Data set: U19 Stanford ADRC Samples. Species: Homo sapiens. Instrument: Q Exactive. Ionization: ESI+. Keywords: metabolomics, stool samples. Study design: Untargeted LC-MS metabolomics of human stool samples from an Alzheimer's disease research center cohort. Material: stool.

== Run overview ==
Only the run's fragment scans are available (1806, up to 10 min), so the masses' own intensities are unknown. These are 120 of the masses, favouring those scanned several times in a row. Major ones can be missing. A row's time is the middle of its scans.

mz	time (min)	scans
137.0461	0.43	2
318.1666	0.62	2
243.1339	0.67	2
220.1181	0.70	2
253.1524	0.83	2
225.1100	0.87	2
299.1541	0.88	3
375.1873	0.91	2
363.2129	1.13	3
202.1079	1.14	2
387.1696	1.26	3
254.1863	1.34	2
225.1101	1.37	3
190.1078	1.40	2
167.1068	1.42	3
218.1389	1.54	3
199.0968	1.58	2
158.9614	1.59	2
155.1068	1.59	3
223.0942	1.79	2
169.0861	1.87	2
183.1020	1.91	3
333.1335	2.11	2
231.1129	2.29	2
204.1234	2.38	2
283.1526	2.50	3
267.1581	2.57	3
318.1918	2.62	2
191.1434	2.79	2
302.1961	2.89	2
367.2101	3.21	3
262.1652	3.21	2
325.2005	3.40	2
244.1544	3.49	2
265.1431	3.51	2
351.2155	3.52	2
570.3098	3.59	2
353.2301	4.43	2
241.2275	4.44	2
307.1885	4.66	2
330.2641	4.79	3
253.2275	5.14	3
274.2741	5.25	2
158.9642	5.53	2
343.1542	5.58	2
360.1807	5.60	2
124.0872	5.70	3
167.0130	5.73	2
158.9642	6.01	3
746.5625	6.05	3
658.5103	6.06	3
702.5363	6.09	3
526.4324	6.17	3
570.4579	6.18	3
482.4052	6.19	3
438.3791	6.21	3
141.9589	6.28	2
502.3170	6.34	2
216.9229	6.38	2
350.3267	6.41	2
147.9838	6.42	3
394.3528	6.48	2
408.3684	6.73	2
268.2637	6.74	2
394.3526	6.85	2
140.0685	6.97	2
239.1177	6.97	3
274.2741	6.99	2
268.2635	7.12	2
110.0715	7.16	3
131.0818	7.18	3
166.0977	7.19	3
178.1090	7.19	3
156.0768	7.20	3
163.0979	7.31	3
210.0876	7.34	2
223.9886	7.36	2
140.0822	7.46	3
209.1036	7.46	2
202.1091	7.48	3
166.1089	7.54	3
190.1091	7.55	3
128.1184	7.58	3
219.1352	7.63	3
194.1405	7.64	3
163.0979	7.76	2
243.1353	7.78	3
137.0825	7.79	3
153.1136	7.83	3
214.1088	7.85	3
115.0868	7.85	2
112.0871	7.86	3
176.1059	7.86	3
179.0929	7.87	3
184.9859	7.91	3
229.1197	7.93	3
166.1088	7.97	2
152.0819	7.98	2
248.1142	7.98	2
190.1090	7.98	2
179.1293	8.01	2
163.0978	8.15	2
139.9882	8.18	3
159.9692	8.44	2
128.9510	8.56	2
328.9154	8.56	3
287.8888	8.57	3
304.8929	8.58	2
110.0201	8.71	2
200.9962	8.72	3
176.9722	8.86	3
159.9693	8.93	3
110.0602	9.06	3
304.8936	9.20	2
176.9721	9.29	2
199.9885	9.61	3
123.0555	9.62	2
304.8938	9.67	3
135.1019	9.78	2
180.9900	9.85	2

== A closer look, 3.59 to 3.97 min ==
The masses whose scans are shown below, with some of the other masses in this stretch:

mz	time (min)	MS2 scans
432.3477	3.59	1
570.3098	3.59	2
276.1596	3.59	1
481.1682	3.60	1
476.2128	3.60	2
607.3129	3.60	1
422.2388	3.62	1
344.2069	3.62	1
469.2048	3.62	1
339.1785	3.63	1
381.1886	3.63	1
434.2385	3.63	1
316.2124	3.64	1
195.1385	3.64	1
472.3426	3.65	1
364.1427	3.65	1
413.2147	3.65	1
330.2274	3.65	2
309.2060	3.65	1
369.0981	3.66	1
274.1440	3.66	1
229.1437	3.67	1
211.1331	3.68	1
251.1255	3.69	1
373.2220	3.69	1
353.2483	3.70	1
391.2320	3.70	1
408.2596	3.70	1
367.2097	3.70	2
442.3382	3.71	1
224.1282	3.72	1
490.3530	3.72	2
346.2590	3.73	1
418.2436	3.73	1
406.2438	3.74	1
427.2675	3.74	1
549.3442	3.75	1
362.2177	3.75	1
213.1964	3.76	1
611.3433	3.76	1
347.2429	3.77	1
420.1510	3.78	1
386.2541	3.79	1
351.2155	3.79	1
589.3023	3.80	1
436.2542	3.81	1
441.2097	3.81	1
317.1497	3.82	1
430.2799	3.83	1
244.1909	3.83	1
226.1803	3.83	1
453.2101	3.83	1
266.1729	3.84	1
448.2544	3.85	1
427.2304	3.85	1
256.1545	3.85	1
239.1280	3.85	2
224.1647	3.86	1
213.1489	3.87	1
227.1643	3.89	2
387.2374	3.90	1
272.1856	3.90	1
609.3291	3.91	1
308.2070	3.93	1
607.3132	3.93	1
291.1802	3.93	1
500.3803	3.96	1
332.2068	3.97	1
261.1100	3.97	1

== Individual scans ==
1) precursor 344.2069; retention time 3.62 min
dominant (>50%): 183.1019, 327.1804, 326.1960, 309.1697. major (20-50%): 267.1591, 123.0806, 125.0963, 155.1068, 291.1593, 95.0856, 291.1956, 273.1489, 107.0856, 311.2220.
Ion formula C17H30NO6+; adduct and structure open. Confidence 0.96.
Peak formulas, by exact mass:
- 327.1804: C17H27O6+ (NH3 lost)
- 326.1960: C17H28NO5+ (H2O lost)
- 309.1697: C17H25O5+ (H2O + NH3 lost)
- 291.1593: C17H23O4+ (2 H2O + NH3 lost)
- 273.1489: C17H21O3+
- 267.1591: C15H23O4+ (C2H7NO2 lost)
- 183.1019: C10H15O3+
- 155.1068: C9H15O2+
- 125.0963: C8H13O+
- 123.0806: C8H11O+
- 107.0856: C8H11+
- 95.0856: C7H11+

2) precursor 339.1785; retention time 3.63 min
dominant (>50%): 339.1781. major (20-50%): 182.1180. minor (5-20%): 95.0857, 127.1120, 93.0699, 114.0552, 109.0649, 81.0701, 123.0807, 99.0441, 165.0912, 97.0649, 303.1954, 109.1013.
By mass alone: 165.0912 C10H13O2+, 127.1120 C8H15O+, 123.0807 C8H11O+, 114.0552 C5H8NO2+, 109.1013 C8H13+, 109.0649 C7H9O+, 99.0441 C5H7O2+, 97.0649 C6H9O+, 95.0857 C7H11+, 93.0699 C7H9+, 81.0701 C6H9+. No confident formula. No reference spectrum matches.

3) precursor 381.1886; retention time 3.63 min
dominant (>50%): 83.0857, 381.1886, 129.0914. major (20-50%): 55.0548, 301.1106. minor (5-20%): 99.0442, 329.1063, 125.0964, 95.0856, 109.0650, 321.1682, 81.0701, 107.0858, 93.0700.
Ion formula C18H30NaO7+; adduct and structure open. This ion alone may not settle the call. Confidence 0.92.
Peak formulas, by exact mass:
- 381.1886: C18H30NaO7+ precursor
- 321.1682: C16H26NaO5+ (C2H4O2 lost)
- 129.0914: C7H13O2+
- 125.0964: C8H13O+
- 109.0650: C7H9O+
- 107.0858: C8H11+
- 99.0442: C5H7O2+
- 95.0856: C7H11+
- 93.0700: C7H9+
- 83.0857: C6H11+
- 81.0701: C6H9+
- 55.0548: C4H7+

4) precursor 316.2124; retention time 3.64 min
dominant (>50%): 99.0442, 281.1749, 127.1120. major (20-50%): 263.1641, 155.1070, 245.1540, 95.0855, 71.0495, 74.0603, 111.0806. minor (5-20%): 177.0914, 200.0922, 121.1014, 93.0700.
Ion formula C16H30NO5+; adduct and structure open. Confidence 1.00.
Peak formulas, by exact mass:
- 281.1749: C16H25O4+ (H2O + NH3 lost)
- 263.1641: C16H23O3+ (2 H2O + NH3 lost)
- 245.1540: C16H21O2+
- 200.0922: C9H14NO4+
- 155.1070: C9H15O2+
- 127.1120: C8H15O+
- 121.1014: C9H13+
- 111.0806: C7H11O+
- 99.0442: C5H7O2+
- 95.0855: C7H11+
- 93.0700: C7H9+
- 71.0495: C4H7O+

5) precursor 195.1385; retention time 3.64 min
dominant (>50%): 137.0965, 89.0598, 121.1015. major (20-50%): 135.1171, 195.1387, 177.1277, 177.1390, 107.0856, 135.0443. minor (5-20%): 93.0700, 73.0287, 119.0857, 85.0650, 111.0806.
Ion formula C12H19O2+; adduct and structure open. Confidence 1.00.
Peak formulas, by exact mass:
- 195.1387: C12H19O2+ precursor
- 177.1277: C12H17O+ (H2O lost)
- 137.0965: C9H13O+ (C3H6O lost)
- 135.1171: C10H15+ (C2H4O2 lost)
- 121.1015: C9H13+ (C3H6O2 lost)
- 119.0857: C9H11+ (C3H8O2 lost)
- 111.0806: C7H11O+ (C5H8O lost)
- 107.0856: C8H11+ (C4H8O2 lost)
- 93.0700: C7H9+
- 85.0650: C5H9O+
- 73.0287: C3H5O2+

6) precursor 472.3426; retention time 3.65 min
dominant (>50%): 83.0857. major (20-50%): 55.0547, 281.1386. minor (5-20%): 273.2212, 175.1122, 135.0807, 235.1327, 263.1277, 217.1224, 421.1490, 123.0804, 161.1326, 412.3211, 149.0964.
Ion formula probably C29H46NO4+. Confidence 0.83.
Peak formulas, by exact mass:
- 412.3211: C27H42NO2+ (C2H4O2 lost)
- 273.2212: C19H29O+
- 263.1277: C15H19O4+
- 235.1327: C14H19O3+
- 217.1224: C14H17O2+
- 175.1122: C12H15O+
- 161.1326: C12H17+
- 149.0964: C10H13O+
- 135.0807: C9H11O+
- 123.0804: C8H11O+
- 83.0857: C6H11+
- 55.0547: C4H7+

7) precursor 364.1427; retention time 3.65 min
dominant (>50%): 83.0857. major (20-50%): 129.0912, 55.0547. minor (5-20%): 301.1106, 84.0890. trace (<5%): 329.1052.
Ranked ion formulas (unconfirmed): C15H26NO7S+ 0.55; C18H23ClN3O3+ 0.30. Under C15H26NO7S+: fragments: 301.1106 C14H21O5S+, 129.0912 C7H13O2+, 83.0857 C6H11+, 55.0547 C4H7+. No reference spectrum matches.

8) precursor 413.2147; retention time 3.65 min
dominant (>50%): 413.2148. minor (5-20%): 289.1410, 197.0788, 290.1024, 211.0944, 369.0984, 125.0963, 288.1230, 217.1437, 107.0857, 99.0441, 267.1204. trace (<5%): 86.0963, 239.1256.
By mass alone: 125.0963 C8H13O+, 107.0857 C8H11+, 99.0441 C5H7O2+, 86.0963 C5H12N+. No confident formula. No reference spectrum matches.

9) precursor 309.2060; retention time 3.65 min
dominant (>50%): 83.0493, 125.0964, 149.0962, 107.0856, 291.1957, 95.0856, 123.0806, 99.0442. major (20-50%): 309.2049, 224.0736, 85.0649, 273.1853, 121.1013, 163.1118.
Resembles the [M+H-H2O]+ spectrum of FA 18:3;O2 (m/z 293.2111); the precursor differs by +O. That gives C18H29O4+. The scaffold is a hypothesis.
Peak formulas, by exact mass:
- 309.2049: C18H29O4+ precursor
- 291.1957: C18H27O3+ (H2O lost)
- 163.1118: C11H15O+
- 149.0962: C10H13O+
- 125.0964: C8H13O+
- 123.0806: C8H11O+
- 121.1013: C9H13+
- 107.0856: C8H11+
- 99.0442: C5H7O2+
- 95.0856: C7H11+
- 85.0649: C5H9O+
- 83.0493: C5H7O+

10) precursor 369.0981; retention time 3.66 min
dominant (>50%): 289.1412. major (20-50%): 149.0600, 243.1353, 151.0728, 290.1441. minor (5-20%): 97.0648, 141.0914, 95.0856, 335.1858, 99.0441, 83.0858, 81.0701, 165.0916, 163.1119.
Ion formula probably C15H22NaO7S+. Confidence 0.61.
Peak formulas, by exact mass:
- 289.1412: C15H22NaO4+ (SO3 lost)
- 243.1353: C14H20NaO2+
- 165.0916: C10H13O2+
- 163.1119: C11H15O+
- 151.0728: C7H12NaO2+
- 149.0600: C9H9O2+
- 141.0914: C8H13O2+
- 99.0441: C5H7O2+
- 97.0648: C6H9O+
- 95.0856: C7H11+
- 83.0858: C6H11+
- 81.0701: C6H9+

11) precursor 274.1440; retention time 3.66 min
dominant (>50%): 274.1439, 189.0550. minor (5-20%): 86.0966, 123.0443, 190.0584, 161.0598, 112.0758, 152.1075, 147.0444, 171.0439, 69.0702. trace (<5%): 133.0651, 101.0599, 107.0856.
Tentatively O=C(C=CC=Cc1ccc(O)c(O)c1)N1CCCCC1 (C16H19NO3, [M+H]+). Confidence 0.63.
Peak formulas, by exact mass:
- 274.1439: C16H20NO3+ precursor
- 189.0550: C11H9O3+ (C5H11N lost)
- 171.0439: C11H7O2+
- 161.0598: C10H9O2+
- 152.1075: C9H14NO+
- 147.0444: C9H7O2+
- 133.0651: C9H9O+
- 123.0443: C7H7O2+
- 112.0758: C6H10NO+
- 107.0856: C8H11+
- 101.0599: C5H9O2+
- 86.0966: C5H12N+
- 69.0702: C5H9+
Structure candidates for C16H19NO3 [M+H]+, most likely first:
- O=C(C=CC=Cc1ccc(O)c(O)c1)N1CCCCC1 63%
- something else 37%

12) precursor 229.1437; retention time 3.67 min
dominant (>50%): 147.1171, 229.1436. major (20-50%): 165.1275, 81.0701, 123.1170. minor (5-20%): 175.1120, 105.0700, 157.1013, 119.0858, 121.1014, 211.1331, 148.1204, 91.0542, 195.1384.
[M+H]+ of C12H20O4. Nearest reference: FA 12:2;O2; the fit is partial. The places of the oxygens and of any double bond are not determined.
Peak formulas, by exact mass:
- 229.1436: C12H21O4+ precursor
- 175.1120: C12H15O+ (3 H2O lost)
- 165.1275: C11H17O+ (CH2O2 + H2O lost)
- 157.1013: C12H13+
- 147.1171: C11H15+
- 123.1170: C9H15+
- 121.1014: C9H13+
- 119.0858: C9H11+
- 105.0700: C8H9+
- 91.0542: C7H7+
- 81.0701: C6H9+

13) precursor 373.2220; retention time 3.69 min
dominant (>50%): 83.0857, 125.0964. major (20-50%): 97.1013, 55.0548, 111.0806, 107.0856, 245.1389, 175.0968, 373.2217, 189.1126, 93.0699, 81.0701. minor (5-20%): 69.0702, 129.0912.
Ion formula probably C19H33O7+. Confidence 0.88.
Peak formulas, by exact mass:
- 373.2217: C19H33O7+ precursor
- 245.1389: C12H21O5+
- 189.1126: C9H17O4+
- 175.0968: C8H15O4+
- 129.0912: C7H13O2+
- 125.0964: C8H13O+
- 111.0806: C7H11O+
- 107.0856: C8H11+
- 97.1013: C7H13+
- 93.0699: C7H9+
- 83.0857: C6H11+
- 81.0701: C6H9+
- 69.0702: C5H9+
- 55.0548: C4H7+

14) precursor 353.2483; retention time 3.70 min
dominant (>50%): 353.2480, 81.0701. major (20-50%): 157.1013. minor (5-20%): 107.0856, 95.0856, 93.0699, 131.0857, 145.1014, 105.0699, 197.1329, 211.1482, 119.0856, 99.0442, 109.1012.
Ion formula C24H33O2+; adduct and structure open. Confidence 1.00.
Peak formulas, by exact mass:
- 353.2480: C24H33O2+ precursor
- 211.1482: C16H19+
- 197.1329: C15H17+
- 157.1013: C12H13+
- 145.1014: C11H13+
- 131.0857: C10H11+
- 119.0856: C9H11+
- 109.1012: C8H13+
- 107.0856: C8H11+
- 105.0699: C8H9+
- 99.0442: C5H7O2+
- 95.0856: C7H11+
- 93.0699: C7H9+
- 81.0701: C6H9+
Structure candidates, most likely first:
- CC(CCC(=O)O)C1CCC2C3C(O)C=C4CC(O)C=CC4(C)C3CCC12C as [M+H-2H2O]+ (in silico) 8%
- CC(C=CC(=O)O)C1CCC2C3C=CC4=CC=CCC4(C)C3CCC12C as [M+H]+ 5%
- something else 87%

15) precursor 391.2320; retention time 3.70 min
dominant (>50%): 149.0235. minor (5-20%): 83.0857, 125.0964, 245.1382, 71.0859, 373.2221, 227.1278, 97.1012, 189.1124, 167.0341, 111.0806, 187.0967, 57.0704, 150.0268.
Ion formula probably C19H35O8+.
Peak formulas, by exact mass:
- 373.2221: C19H33O7+ (H2O lost)
- 245.1382: C12H21O5+
- 227.1278: C12H19O4+
- 189.1124: C9H17O4+
- 187.0967: C9H15O4+
- 167.0341: C8H7O4+
- 149.0235: C8H5O3+
- 125.0964: C8H13O+
- 111.0806: C7H11O+
- 97.1012: C7H13+
- 83.0857: C6H11+
- 71.0859: C5H11+
- 57.0704: C4H9+

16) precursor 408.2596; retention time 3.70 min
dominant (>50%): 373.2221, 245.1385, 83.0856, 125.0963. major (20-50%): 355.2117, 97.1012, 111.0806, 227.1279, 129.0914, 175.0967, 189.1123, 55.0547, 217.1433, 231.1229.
Likely formula C19H34O8 ([M+NH4]+, ion C19H38NO8+). Confidence 0.99.
Peak formulas, by exact mass:
- 373.2221: C19H33O7+ (H2O + NH3 lost)
- 355.2117: C19H31O6+ (2 H2O + NH3 lost)
- 245.1385: C12H21O5+
- 231.1229: C11H19O5+
- 217.1433: C11H21O4+
- 189.1123: C9H17O4+
- 175.0967: C8H15O4+
- 129.0914: C7H13O2+
- 125.0963: C8H13O+
- 111.0806: C7H11O+
- 97.1012: C7H13+
- 83.0856: C6H11+
- 55.0547: C4H7+

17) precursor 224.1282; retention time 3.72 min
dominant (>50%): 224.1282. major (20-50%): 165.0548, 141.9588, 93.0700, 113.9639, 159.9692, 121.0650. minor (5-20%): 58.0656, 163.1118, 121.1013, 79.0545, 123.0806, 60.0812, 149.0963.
Ion formula C12H18NO3+; adduct and structure open. Confidence 0.98.
Peak formulas, by exact mass:
- 224.1282: C12H18NO3+ precursor
- 165.0548: C9H9O3+ (C3H9N lost)
- 163.1118: C11H15O+ (CH3NO2 lost)
- 149.0963: C10H13O+ (C2H5NO2 lost)
- 123.0806: C8H11O+
- 121.1013: C9H13+
- 121.0650: C8H9O+
- 93.0700: C7H9+
- 79.0545: C6H7+
- 60.0812: C3H10N+
- 58.0656: C3H8N+

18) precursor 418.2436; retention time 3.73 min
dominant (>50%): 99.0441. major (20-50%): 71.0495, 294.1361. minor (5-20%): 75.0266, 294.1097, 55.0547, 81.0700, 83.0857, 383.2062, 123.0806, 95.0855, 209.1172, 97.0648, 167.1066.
Likely formula C20H32O8 ([M+NH4]+, ion C20H36NO8+). Confidence 0.92.
Peak formulas, by exact mass:
- 383.2062: C20H31O7+ (H2O + NH3 lost)
- 209.1172: C12H17O3+
- 167.1066: C10H15O2+
- 123.0806: C8H11O+
- 99.0441: C5H7O2+
- 97.0648: C6H9O+
- 95.0855: C7H11+
- 83.0857: C6H11+
- 81.0700: C6H9+
- 71.0495: C4H7O+
- 55.0547: C4H7+

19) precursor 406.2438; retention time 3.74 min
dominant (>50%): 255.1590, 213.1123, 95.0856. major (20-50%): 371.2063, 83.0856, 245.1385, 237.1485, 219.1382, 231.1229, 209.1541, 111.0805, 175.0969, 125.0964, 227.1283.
Likely formula C19H32O8 ([M+NH4]+, ion C19H36NO8+). Confidence 0.95.
Peak formulas, by exact mass:
- 371.2063: C19H31O7+ (H2O + NH3 lost)
- 255.1590: C14H23O4+
- 245.1385: C12H21O5+
- 231.1229: C11H19O5+
- 227.1283: C12H19O4+
- 219.1382: C14H19O2+
- 213.1123: C11H17O4+
- 209.1541: C13H21O2+
- 175.0969: C8H15O4+
- 125.0964: C8H13O+
- 111.0805: C7H11O+
- 95.0856: C7H11+
- 83.0856: C6H11+

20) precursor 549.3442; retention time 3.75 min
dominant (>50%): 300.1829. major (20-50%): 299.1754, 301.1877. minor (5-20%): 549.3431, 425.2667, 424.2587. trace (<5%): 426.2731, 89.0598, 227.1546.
Likely formula C32H44N4O4 ([M+H]+, ion C32H45N4O4+). Confidence 0.88. Likely class: Tetrapyrroles and derivatives. A better scan would help confirm this.
Peak formulas, by exact mass:
- 549.3431: C32H45N4O4+ precursor
- 300.1829: C18H24N2O2+•
- 299.1754: C18H23N2O2+

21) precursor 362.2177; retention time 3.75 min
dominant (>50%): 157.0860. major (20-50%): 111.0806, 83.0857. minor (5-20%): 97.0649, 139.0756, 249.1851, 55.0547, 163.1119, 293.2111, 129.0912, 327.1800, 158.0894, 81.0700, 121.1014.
Likely formula C17H28O7 ([M+NH4]+, ion C17H32NO7+). Confidence 0.93.
Peak formulas, by exact mass:
- 327.1800: C17H27O6+ (H2O + NH3 lost)
- 249.1851: C16H25O2+
- 163.1119: C11H15O+
- 157.0860: C8H13O3+
- 139.0756: C8H11O2+
- 129.0912: C7H13O2+
- 121.1014: C9H13+
- 111.0806: C7H11O+
- 97.0649: C6H9O+
- 83.0857: C6H11+
- 81.0700: C6H9+
- 55.0547: C4H7+
Structure candidates for C17H28O7 [M+NH4]+, most likely first:
- Monic acid A, CC(=CC(=O)O)CC1OCC(CC2OC2C(C)C(C)O)C(O)C1O 28%
- something else 72%

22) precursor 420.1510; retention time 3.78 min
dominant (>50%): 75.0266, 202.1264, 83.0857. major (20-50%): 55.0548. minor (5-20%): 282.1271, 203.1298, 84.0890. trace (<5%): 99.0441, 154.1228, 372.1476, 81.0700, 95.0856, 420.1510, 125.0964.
By mass alone: 83.0857 C6H11+, 55.0548 C4H7+. Ranked ion formulas (unconfirmed): C21H27ClN3O2S+ 0.23. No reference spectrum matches.

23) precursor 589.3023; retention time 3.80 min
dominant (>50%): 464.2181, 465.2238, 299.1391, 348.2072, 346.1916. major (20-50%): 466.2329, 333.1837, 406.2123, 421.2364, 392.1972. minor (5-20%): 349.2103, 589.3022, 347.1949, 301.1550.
Likely formula C33H40N4O6 ([M+H]+, ion C33H41N4O6+). Confidence 0.97.
Peak formulas, by exact mass:
- 589.3022: C33H41N4O6+ precursor
- 466.2329: C26H32N3O5+
- 464.2181: C26H30N3O5+
- 421.2364: C25H31N3O3+•
- 406.2123: C24H28N3O3+
- 392.1972: C23H26N3O3+
- 348.2072: C22H26N3O+
- 346.1916: C22H24N3O+
- 333.1837: C21H23N3O+•
- 301.1550: C17H21N2O3+
- 299.1391: C17H19N2O3+

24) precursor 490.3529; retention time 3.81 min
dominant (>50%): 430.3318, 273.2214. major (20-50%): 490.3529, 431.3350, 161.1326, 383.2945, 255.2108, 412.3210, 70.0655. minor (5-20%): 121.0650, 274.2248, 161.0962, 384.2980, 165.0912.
Likely formula C29H47NO5 ([M+H]+, ion C29H48NO5+). Confidence 0.93.
Peak formulas, by exact mass:
- 490.3529: C29H48NO5+ precursor
- 430.3318: C27H44NO3+ (C2H4O2 lost)
- 412.3210: C27H42NO2+ (C2H6O3 lost)
- 383.2945: C26H39O2+
- 273.2214: C19H29O+
- 255.2108: C19H27+
- 165.0912: C10H13O2+
- 161.1326: C12H17+
- 161.0962: C11H13O+
- 121.0650: C8H9O+
- 70.0655: C4H8N+
Structure candidates for C29H47NO5 [M+H]+, most likely first:
- CC(=O)OC1CC(CO)CNC12OC1CC3C4CCC5CC(O)CCC5(C)C4CCC3(C)C1C2C (in silico) 15%
- CC(=O)OC1CCC2(C)C(CCC3C2CCC2(C)C3CC3OC4(NCC(CO)CC4O)C(C)C32)C1 (in silico) 3%
- something else 82%

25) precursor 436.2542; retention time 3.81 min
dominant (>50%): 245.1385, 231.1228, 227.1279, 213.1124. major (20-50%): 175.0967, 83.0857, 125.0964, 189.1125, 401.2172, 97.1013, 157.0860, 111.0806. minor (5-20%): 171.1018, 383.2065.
Ion formula probably C20H38NO9+.
Peak formulas, by exact mass:
- 401.2172: C20H33O8+ (H2O + NH3 lost)
- 383.2065: C20H31O7+ (2 H2O + NH3 lost)
- 245.1385: C12H21O5+
- 231.1228: C11H19O5+
- 227.1279: C12H19O4+
- 213.1124: C11H17O4+
- 189.1125: C9H17O4+
- 175.0967: C8H15O4+
- 171.1018: C9H15O3+
- 157.0860: C8H13O3+
- 125.0964: C8H13O+
- 111.0806: C7H11O+
- 97.1013: C7H13+
- 83.0857: C6H11+

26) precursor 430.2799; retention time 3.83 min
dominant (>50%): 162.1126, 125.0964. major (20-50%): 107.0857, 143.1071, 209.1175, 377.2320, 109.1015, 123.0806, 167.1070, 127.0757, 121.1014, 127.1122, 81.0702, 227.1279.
Ion formula C22H40NO7+; adduct and structure open. Confidence 0.99.
Peak formulas, by exact mass:
- 377.2320: C22H33O5+ (2 H2O + NH3 lost)
- 227.1279: C12H19O4+
- 209.1175: C12H17O3+
- 167.1070: C10H15O2+
- 162.1126: C7H16NO3+
- 143.1071: C8H15O2+
- 127.1122: C8H15O+
- 127.0757: C7H11O2+
- 125.0964: C8H13O+
- 123.0806: C8H11O+
- 121.1014: C9H13+
- 109.1015: C8H13+
- 107.0857: C8H11+
- 81.0702: C6H9+

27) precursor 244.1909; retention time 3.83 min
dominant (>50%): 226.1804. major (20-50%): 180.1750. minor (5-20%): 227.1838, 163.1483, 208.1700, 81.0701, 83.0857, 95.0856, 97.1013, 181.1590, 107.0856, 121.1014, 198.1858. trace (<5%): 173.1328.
Likely formula C13H25NO3 ([M+H]+, ion C13H26NO3+). Confidence 0.98. Likely class: Fatty Acyls.
Peak formulas, by exact mass:
- 226.1804: C13H24NO2+ (H2O lost)
- 208.1700: C13H22NO+ (2 H2O lost)
- 198.1858: C12H24NO+ (CH2O2 lost)
- 181.1590: C12H21O+ (CH5NO2 lost)
- 180.1750: C12H22N+ (CH2O2 + H2O lost)
- 173.1328: C13H17+
- 163.1483: C12H19+
- 121.1014: C9H13+
- 107.0856: C8H11+
- 97.1013: C7H13+
- 95.0856: C7H11+
- 83.0857: C6H11+
- 81.0701: C6H9+
Structure candidates for C13H25NO3 [M+H]+, most likely first:
- 13-amino-13-oxotridecanoic acid, NC(=O)CCCCCCCCCCCC(=O)O (in silico) 21%
- something else 79%

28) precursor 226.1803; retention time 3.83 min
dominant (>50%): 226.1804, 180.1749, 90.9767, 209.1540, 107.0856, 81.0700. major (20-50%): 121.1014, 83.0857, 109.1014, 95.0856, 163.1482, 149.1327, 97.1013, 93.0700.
Appears at about the same time as scan 27, and together they fit one molecule, C13H25NO3, as [M+H]+ there and [M+H-H2O]+ here. The ion is then C13H24NO2+.
Peak formulas, by exact mass:
- 226.1804: C13H24NO2+ precursor
- 209.1540: C13H21O2+ (NH3 lost)
- 180.1749: C12H22N+ (CH2O2 lost)
- 163.1482: C12H19+ (CH5NO2 lost)
- 149.1327: C11H17+ (C2H7NO2 lost)
- 121.1014: C9H13+
- 109.1014: C8H13+
- 107.0856: C8H11+
- 97.1013: C7H13+
- 95.0856: C7H11+
- 93.0700: C7H9+
- 83.0857: C6H11+
- 81.0700: C6H9+

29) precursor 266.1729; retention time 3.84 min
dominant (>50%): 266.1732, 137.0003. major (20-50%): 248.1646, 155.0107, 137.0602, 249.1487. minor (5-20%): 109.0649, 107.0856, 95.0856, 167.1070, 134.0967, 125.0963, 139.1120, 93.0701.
Comes out with scan 27, and together they fit one molecule, C13H25NO3, as [M+H]+ there and [M+Na]+ here. So this ion is probably C13H25NNaO3+.
Peak formulas, by exact mass:
- 266.1732: C13H25NNaO3+ precursor
- 167.1070: C10H15O2+
- 139.1120: C9H15O+
- 137.0602: C8H9O2+
- 134.0967: C9H12N+
- 125.0963: C8H13O+
- 109.0649: C7H9O+
- 107.0856: C8H11+
- 95.0856: C7H11+
- 93.0701: C7H9+

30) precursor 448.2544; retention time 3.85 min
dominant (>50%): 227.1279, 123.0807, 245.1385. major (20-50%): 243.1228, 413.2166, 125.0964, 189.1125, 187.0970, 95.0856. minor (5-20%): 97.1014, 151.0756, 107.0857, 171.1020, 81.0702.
Ion formula probably C21H38NO9+.
Peak formulas, by exact mass:
- 413.2166: C21H33O8+ (H2O + NH3 lost)
- 245.1385: C12H21O5+
- 243.1228: C12H19O5+
- 227.1279: C12H19O4+
- 189.1125: C9H17O4+
- 187.0970: C9H15O4+
- 171.1020: C9H15O3+
- 151.0756: C9H11O2+
- 125.0964: C8H13O+
- 123.0807: C8H11O+
- 107.0857: C8H11+
- 97.1014: C7H13+
- 95.0856: C7H11+
- 81.0702: C6H9+

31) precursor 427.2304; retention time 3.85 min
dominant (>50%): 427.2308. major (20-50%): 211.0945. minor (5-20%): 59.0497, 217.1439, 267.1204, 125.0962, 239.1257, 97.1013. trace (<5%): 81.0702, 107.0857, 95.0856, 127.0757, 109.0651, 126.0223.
Ion formula probably C20H36NaO8+.
Peak formulas, by exact mass:
- 427.2308: C20H36NaO8+ precursor
- 267.1204: C12H20NaO5+
- 239.1257: C11H20NaO4+
- 217.1439: C11H21O4+
- 211.0945: C9H16NaO4+
- 127.0757: C7H11O2+
- 125.0962: C8H13O+
- 109.0651: C7H9O+
- 107.0857: C8H11+
- 97.1013: C7H13+
- 95.0856: C7H11+
- 81.0702: C6H9+
- 59.0497: C3H7O+

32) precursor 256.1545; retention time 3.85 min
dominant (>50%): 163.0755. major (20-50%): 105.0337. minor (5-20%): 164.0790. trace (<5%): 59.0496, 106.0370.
Ion formula C13H22NO4+; adduct and structure open. Confidence 1.00.
Peak formulas, by exact mass:
- 163.0755: C10H11O2+
- 105.0337: C7H5O+

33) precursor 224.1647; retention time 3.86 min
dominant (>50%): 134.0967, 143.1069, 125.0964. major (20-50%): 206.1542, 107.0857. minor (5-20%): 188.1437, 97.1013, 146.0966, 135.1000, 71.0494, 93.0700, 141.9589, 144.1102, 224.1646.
Ion formula C13H22NO2+; adduct and structure open. Confidence 1.00.
Peak formulas, by exact mass:
- 224.1646: C13H22NO2+ precursor
- 206.1542: C13H20NO+ (H2O lost)
- 188.1437: C13H18N+ (2 H2O lost)
- 146.0966: C10H12N+
- 143.1069: C8H15O2+ (C5H7N lost)
- 134.0967: C9H12N+ (C4H10O2 lost)
- 125.0964: C8H13O+ (C5H9NO lost)
- 107.0857: C8H11+
- 97.1013: C7H13+
- 93.0700: C7H9+
- 71.0494: C4H7O+

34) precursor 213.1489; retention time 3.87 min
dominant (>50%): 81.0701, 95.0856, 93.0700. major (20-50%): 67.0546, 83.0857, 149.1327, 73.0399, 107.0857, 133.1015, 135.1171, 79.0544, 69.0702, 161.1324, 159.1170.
Ion formula C12H21O3+; adduct and structure open. Confidence 1.00.
Peak formulas, by exact mass:
- 159.1170: C12H15+ (3 H2O lost)
- 149.1327: C11H17+ (CH2O2 + H2O lost)
- 135.1171: C10H15+ (C2H6O3 lost)
- 133.1015: C10H13+
- 107.0857: C8H11+
- 95.0856: C7H11+
- 93.0700: C7H9+
- 83.0857: C6H11+
- 81.0701: C6H9+
- 79.0544: C6H7+
- 69.0702: C5H9+
- 67.0546: C5H7+

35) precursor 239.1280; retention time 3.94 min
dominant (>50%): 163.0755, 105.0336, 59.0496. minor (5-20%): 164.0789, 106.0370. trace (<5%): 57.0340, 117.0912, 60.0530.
Likely formula C13H18O4 ([M+H]+, ion C13H19O4+). Confidence 0.99.
Peak formulas, by exact mass:
- 163.0755: C10H11O2+ (C3H8O2 lost)
- 117.0912: C6H13O2+
- 105.0336: C7H5O+
- 59.0496: C3H7O+
- 57.0340: C3H5O+
Structure candidates for C13H18O4 [M+H]+, most likely first:
- 1-(1-hydroxypropan-2-yloxy)propan-2-yl benzoate, CC(CO)OCC(C)OC(=O)c1ccccc1 5%
- 3-(3-hydroxypropoxy)propyl benzoate, O=C(OCCCOCCCO)c1ccccc1 4%
- 1-(2-hydroxypropoxy)propan-2-yl benzoate, CC(O)COCC(C)OC(=O)c1ccccc1 3%
- something else 88%

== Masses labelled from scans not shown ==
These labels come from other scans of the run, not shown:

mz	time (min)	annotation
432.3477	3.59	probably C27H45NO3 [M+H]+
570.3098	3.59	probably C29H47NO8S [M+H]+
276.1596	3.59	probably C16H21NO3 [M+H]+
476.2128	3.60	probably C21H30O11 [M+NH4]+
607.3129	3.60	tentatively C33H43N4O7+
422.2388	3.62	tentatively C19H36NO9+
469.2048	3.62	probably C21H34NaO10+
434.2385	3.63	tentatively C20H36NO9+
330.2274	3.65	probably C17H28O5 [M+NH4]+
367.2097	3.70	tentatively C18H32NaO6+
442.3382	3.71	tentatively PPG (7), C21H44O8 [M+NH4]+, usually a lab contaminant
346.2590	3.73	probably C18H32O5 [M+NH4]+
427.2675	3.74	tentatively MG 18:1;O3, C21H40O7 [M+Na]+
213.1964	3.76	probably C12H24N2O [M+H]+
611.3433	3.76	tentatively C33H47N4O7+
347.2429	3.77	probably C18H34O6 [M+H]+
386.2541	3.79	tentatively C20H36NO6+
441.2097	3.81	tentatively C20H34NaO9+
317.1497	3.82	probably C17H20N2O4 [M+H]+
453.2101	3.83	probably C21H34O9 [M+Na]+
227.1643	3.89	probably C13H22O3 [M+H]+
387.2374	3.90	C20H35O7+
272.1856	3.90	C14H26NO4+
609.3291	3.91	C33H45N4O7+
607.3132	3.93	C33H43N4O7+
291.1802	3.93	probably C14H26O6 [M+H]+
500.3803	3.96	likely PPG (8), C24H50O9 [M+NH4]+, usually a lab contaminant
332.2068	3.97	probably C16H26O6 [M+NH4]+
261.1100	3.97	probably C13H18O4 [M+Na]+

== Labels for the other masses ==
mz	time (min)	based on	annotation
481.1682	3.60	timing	probably [M+Na]+ of the molecule that gives 476.2128 (C21H30O11)
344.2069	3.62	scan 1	C17H30NO6+
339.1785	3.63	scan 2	unassigned
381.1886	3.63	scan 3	probably C18H30NaO7+
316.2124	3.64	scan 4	C16H30NO5+
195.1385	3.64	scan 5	C12H19O2+
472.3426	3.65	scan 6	tentatively C29H46NO4+
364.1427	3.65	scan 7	unassigned
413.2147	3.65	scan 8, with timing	probably [M+Na]+ of the molecule that gives 408.2596 (C19H34O8)
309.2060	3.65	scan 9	C18H29O4+
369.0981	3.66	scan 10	tentatively C15H22NaO7S+
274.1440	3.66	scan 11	tentatively O=C(C=CC=Cc1ccc(O)c(O)c1)N1CCCCC1, C16H19NO3 [M+H]+
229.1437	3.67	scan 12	tentatively FA 12:2;O2 or an isomer, C12H20O4 [M+H]+
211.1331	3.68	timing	probably [M+H-H2O]+ of the molecule that gives 229.1437 (tentatively FA 12:2;O2 or an isomer)
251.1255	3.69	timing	probably [M+Na]+ of the molecule that gives 229.1437 (tentatively FA 12:2;O2 or an isomer)
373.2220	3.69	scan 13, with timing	probably [M+H-H2O]+ of the molecule that gives 408.2596 (C19H34O8)
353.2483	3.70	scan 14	C24H33O2+
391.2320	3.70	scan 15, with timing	probably [M+H]+ of the molecule that gives 408.2596 (C19H34O8)
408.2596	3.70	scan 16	probably C19H34O8 [M+NH4]+
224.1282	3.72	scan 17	C12H18NO3+
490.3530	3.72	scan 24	probably C29H47NO5 [M+H]+
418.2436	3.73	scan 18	probably C20H32O8 [M+NH4]+
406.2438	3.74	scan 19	probably C19H32O8 [M+NH4]+
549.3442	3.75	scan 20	probably C32H44N4O4 [M+H]+
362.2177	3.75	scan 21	probably C17H28O7 [M+NH4]+
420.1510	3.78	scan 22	unassigned
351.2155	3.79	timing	probably [M+Na]+ of the molecule that gives 346.2590 (C18H32O5)
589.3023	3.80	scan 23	probably C33H40N4O6 [M+H]+
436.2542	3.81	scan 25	tentatively C20H38NO9+
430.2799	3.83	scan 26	C22H40NO7+
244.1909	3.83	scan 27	probably C13H25NO3 [M+H]+
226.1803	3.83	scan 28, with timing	probably [M+H-H2O]+ of the molecule that gives 244.1909 (C13H25NO3)
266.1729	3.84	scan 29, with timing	probably [M+Na]+ of the molecule that gives 244.1909 (C13H25NO3)
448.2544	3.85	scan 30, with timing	probably [M+NH4]+ of the molecule that gives 453.2101 (C21H34O9)
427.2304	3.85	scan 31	tentatively C20H36NaO8+
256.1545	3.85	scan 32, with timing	probably [M+NH4]+ of the molecule that gives 239.1280 (C13H18O4)
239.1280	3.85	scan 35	probably C13H18O4 [M+H]+
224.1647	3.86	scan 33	C13H22NO2+
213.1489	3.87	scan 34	C12H21O3+
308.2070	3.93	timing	probably [M+NH4]+ of the molecule that gives 291.1802 (C14H26O6)

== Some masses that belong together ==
- At 3.60 min, 2 masses probably come from one molecule, C21H30O11: 476.2128 [M+NH4]+ and 481.1682 [M+Na]+.
- At 3.67 min, 3 masses probably come from one molecule, tentatively FA 12:2;O2 or an isomer (C12H20O4): 229.1437 [M+H]+, 251.1255 [M+Na]+ and 211.1331 [M+H-H2O]+.
- At 3.70 min, 4 masses probably come from one molecule, C19H34O8: 408.2596 [M+NH4]+, 391.2320 [M+H]+, 413.2147 [M+Na]+ and 373.2220 [M+H-H2O]+.
- At 3.73 min, 2 masses probably come from one molecule, C18H32O5: 346.2590 [M+NH4]+ and 351.2155 [M+Na]+.
- At 3.83 min, 3 masses probably come from one molecule, C13H25NO3: 244.1909 [M+H]+, 266.1729 [M+Na]+ and 226.1803 [M+H-H2O]+.
- At 3.83 min, 2 masses probably come from one molecule, C21H34O9: 453.2101 [M+Na]+ and 448.2544 [M+NH4]+.
- At 3.85 min, 2 masses probably come from one molecule, C13H18O4: 239.1280 [M+H]+ and 256.1545 [M+NH4]+.
- At 3.93 min, 2 masses probably come from one molecule, C14H26O6: 291.1802 [M+H]+ and 308.2070 [M+NH4]+.